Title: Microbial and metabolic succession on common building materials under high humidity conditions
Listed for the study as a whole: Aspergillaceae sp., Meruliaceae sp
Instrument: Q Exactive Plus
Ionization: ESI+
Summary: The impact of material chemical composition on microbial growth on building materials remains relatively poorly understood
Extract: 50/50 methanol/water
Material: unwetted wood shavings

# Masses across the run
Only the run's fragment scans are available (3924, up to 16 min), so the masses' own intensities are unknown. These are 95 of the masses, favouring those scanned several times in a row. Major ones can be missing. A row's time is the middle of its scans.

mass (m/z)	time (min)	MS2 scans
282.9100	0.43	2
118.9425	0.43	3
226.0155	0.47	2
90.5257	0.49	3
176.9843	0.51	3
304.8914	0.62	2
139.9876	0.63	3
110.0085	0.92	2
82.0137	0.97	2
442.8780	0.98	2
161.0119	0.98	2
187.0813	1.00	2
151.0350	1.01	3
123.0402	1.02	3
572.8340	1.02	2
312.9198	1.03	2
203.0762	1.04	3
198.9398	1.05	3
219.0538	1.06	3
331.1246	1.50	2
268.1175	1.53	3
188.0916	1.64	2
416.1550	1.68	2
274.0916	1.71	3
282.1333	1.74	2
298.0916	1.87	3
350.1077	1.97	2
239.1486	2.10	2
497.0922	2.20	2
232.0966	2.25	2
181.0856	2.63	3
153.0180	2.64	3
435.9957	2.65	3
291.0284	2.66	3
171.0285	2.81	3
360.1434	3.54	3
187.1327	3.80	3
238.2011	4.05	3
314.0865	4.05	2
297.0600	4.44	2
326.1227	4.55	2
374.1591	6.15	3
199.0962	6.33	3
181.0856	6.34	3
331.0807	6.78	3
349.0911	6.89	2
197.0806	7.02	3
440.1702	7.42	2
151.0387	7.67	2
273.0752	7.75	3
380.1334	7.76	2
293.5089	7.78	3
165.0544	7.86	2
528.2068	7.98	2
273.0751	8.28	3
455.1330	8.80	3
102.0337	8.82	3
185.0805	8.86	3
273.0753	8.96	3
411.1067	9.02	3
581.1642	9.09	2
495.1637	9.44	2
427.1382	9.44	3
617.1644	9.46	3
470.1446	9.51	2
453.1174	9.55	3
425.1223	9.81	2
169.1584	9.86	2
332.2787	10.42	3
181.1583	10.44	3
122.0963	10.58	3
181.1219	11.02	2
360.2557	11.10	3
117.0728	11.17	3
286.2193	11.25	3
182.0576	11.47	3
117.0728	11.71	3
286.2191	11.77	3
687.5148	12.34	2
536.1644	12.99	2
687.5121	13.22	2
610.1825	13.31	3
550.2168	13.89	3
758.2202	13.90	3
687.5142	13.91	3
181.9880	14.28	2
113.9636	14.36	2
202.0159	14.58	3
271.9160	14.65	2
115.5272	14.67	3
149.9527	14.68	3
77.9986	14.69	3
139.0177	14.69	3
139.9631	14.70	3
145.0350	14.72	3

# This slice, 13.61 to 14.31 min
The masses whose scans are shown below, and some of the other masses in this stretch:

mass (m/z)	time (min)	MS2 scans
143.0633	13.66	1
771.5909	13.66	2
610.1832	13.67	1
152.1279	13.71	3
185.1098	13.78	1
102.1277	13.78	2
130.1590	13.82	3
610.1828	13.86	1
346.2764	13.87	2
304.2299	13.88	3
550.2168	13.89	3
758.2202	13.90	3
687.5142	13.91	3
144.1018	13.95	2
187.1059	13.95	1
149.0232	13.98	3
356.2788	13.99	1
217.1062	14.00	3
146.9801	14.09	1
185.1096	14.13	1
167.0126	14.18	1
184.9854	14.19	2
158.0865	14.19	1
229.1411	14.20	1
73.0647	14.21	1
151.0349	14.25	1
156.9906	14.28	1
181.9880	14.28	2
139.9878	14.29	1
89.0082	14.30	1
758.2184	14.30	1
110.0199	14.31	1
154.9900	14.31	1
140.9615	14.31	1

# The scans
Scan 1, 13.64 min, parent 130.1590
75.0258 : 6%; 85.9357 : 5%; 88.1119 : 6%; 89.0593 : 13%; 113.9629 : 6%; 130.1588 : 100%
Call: Ion formula C8H20N+; adduct and structure open.

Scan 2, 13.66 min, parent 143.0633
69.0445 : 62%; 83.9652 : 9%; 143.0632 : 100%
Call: C6H11N2S+; most likely C6H10N2S as [M+H]+. No structure assigned. A better scan would help confirm this. (p = 0.82).
Peak assignments: 69.0445 C3H5N2+ (C3H6S lost) | 143.0632 C6H11N2S+ (precursor)

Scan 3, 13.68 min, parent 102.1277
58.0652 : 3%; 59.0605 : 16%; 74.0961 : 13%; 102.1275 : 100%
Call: Ion formula C6H16N+; adduct and structure open.

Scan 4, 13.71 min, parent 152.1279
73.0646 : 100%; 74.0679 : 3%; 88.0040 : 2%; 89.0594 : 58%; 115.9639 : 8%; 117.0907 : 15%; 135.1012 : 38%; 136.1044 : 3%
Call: [M+NH4]+ of C6H14O3, probably 2-(2-Ethoxyethoxy)ethanol, CCOCCOCCO. (p = 0.80).
Candidates for C6H14O3 [M+NH4]+, with the chance of each: 2-(2-Ethoxyethoxy)ethanol, CCOCCOCCO, p=80% | none of these, p=20%
Peak assignments: 73.0646 C4H9O+ | 89.0594 C4H9O2+ | 117.0907 C6H13O2+ (H2O + NH3 lost) | 135.1012 C6H15O3+ (NH3 lost)

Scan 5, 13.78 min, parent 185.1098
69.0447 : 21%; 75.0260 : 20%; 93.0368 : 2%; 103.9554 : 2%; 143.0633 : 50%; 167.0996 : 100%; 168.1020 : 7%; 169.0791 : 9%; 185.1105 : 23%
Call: Neutral losses: H2O to 167.0996, C3H6 to 143.0633. By mass alone: 69.0447 C3H5N2+.

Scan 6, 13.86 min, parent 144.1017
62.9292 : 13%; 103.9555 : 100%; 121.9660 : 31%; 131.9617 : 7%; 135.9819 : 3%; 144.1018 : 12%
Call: Best ion formula, uncertain: C7H14NO2+. Some main peaks are unassigned, so the spectrum may be mixed.

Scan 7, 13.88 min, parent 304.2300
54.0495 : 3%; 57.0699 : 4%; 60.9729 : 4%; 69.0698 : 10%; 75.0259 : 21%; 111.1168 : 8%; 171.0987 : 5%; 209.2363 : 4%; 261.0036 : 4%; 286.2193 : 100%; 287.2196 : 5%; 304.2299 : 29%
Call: Best ion formula, uncertain: C16H34NO2S+. A better scan would help confirm this. (p = 0.74).
Candidates for C16H33NO2S [M+H]+, with the chance of each: 4-[[methyl(9-sulfanylnonyl)amino]methyl]oxan-4-ol, CN(CCCCCCCCCS)CC1(O)CCOCC1, p=23% | none of these, p=77%
Peak assignments: 69.0698 C5H9+ | 75.0259 C3H7S+ | 111.1168 C8H15+ | 286.2193 C16H32NOS+ (H2O lost) | 304.2299 C16H34NO2S+ (precursor)

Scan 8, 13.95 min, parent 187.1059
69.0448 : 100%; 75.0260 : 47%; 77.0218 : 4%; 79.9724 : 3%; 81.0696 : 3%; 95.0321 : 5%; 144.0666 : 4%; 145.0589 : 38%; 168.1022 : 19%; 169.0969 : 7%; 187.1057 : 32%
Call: Neutral losses: C3H6 to 145.0589. By mass alone: 169.0969 C8H13N2O2+, 69.0448 C3H5N2+.

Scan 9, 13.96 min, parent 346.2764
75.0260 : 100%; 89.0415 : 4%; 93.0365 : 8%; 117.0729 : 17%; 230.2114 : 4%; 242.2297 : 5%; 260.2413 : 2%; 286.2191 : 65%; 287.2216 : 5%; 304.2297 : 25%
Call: Neutral losses: C3H6 to 304.2297. Ranked ion formulas (unconfirmed): C19H40NO2S+, score 0.81. The first would be C19H39NO2S as [M+H]+. If C19H40NO2S+: assigned product ions: 304.2297 C16H34NO2S+, 286.2191 C16H32NOS+, 230.2114 C13H28NO2+, 117.0729 C6H13S+, 93.0365 C3H9OS+, 75.0260 C3H7S+.

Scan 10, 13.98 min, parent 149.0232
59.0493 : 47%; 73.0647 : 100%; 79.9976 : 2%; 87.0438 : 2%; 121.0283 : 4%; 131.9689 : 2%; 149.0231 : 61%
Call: Ion formula C8H5O3+; adduct and structure open. A better scan would help confirm this. Some main peaks are unassigned, so the spectrum may be mixed.

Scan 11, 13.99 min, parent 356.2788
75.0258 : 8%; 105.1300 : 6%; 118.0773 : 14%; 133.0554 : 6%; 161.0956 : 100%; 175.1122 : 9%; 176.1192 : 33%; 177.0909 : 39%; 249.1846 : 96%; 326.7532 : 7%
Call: [M+NH4]+ of C20H34O4; best candidate, uncertain: 1,4-bis(2-tert-butylperoxypropan-2-yl)benzene, CC(C)(C)OOC(C)(C)c1ccc(C(C)(C)OOC(C)(C)C)cc1. (p = 0.56).
Candidates for C20H34O4 [M+NH4]+, with the chance of each: 1,4-bis(2-tert-butylperoxypropan-2-yl)benzene, CC(C)(C)OOC(C)(C)c1ccc(C(C)(C)OOC(C)(C)C)cc1, p=56% | none of these, p=44%
Peak assignments: 118.0773 C9H10+• | 161.0956 C11H13O+ | 175.1122 C12H15O+ | 176.1192 C12H16O+• | 177.0909 C11H13O2+

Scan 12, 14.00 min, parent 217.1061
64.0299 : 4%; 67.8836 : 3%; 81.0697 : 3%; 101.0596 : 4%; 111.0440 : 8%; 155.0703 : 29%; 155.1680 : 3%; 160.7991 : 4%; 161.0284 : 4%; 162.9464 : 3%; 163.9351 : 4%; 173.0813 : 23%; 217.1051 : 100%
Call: By mass alone: 155.0703 C8H11O3+, 111.0440 C6H7O2+, 101.0596 C5H9O2+, 81.0697 C6H9+. Ranked ion formulas (unconfirmed): C10H17O5+, score 0.39. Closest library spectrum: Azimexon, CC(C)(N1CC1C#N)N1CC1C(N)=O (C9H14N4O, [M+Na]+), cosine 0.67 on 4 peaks; too weak to name it.

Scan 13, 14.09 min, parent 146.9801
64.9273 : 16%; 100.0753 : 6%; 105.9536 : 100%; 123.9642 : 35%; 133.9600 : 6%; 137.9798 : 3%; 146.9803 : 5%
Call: Likely inorganic or metal-containing ion. A better scan would help confirm this. (p = 0.78)

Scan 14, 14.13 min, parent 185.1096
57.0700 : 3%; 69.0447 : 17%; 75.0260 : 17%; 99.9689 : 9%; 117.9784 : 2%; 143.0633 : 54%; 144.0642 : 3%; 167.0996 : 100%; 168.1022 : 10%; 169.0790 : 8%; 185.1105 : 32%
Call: Neutral losses: H2O to 167.0996, C3H6 to 143.0633. By mass alone: 69.0447 C3H5N2+.

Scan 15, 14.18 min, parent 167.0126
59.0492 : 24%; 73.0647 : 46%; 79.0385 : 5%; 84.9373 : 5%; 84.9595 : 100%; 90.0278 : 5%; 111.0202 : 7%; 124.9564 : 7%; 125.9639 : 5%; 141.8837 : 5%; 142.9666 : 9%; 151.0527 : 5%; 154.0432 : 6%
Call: Likely inorganic or metal-containing ion. (p = 0.80)

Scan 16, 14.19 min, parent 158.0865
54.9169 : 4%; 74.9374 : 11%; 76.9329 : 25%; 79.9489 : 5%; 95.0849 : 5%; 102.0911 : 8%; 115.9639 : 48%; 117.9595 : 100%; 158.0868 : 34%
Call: By mass alone: 95.0849 C7H11+.

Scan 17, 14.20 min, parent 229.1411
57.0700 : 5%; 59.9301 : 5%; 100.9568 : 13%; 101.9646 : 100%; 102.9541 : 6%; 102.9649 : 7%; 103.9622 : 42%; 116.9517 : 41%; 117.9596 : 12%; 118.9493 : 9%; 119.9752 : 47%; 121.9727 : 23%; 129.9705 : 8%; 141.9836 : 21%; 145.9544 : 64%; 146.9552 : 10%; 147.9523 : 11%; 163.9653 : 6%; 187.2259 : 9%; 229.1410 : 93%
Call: Likely inorganic or metal-containing ion. (p = 0.80)

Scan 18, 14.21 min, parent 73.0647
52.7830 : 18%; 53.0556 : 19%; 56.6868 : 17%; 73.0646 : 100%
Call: Ion formula C4H9O+; adduct and structure open. A better scan would help confirm this.

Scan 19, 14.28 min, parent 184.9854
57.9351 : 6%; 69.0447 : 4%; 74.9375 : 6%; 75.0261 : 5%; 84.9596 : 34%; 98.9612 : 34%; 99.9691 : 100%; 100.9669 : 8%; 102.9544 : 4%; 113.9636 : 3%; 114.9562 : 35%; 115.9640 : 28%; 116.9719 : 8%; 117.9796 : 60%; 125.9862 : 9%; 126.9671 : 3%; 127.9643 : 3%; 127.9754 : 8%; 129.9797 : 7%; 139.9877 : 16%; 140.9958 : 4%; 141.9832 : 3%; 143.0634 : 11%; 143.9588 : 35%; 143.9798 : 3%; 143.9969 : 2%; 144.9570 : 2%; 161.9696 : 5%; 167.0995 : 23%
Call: Likely inorganic or metal-containing ion. (p = 0.80)

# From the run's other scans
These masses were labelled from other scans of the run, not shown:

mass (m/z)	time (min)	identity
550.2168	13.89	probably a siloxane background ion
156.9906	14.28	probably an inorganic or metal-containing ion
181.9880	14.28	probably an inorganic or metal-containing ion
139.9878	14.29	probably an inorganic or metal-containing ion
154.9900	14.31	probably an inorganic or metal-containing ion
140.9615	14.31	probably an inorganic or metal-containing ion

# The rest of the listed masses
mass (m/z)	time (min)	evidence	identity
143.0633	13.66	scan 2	probably C6H10N2S [M+H]+
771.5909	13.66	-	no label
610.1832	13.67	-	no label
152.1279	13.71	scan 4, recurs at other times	likely 2-(2-Ethoxyethoxy)ethanol, C6H14O3 [M+NH4]+, usually a lab contaminant (perhaps background, or a peak's tail)
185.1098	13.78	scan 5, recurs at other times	no label (perhaps background, or a peak's tail)
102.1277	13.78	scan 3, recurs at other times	probably C6H16N+ (perhaps background, or a peak's tail)
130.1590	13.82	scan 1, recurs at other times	probably C8H20N+ (perhaps background, or a peak's tail)
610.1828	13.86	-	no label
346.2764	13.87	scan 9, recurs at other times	no label (perhaps background, or a peak's tail)
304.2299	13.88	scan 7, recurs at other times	tentatively C16H34NO2S+ (perhaps background, or a peak's tail)
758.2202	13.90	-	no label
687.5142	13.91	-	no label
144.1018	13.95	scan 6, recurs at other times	tentatively C7H14NO2+ (the spectrum may be mixed) (perhaps background, or a peak's tail)
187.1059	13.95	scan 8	no label
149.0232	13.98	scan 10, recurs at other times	probably C8H5O3+ (the spectrum may be mixed) (perhaps background, or a peak's tail)
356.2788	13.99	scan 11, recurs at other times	tentatively 1,4-bis(2-tert-butylperoxypropan-2-yl)benzene, C20H34O4 [M+NH4]+, usually a lab contaminant (perhaps background, or a peak's tail)
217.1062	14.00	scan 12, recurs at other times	no label (perhaps background, or a peak's tail)
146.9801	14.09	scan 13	probably an inorganic or metal-containing ion
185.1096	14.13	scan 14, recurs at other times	no label (perhaps background, or a peak's tail)
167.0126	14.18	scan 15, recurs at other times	probably an inorganic or metal-containing ion (perhaps background, or a peak's tail)
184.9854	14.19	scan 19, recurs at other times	probably an inorganic or metal-containing ion (perhaps background, or a peak's tail)
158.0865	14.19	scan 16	no label
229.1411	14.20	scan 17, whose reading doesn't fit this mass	no label
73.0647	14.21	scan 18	probably C4H9O+
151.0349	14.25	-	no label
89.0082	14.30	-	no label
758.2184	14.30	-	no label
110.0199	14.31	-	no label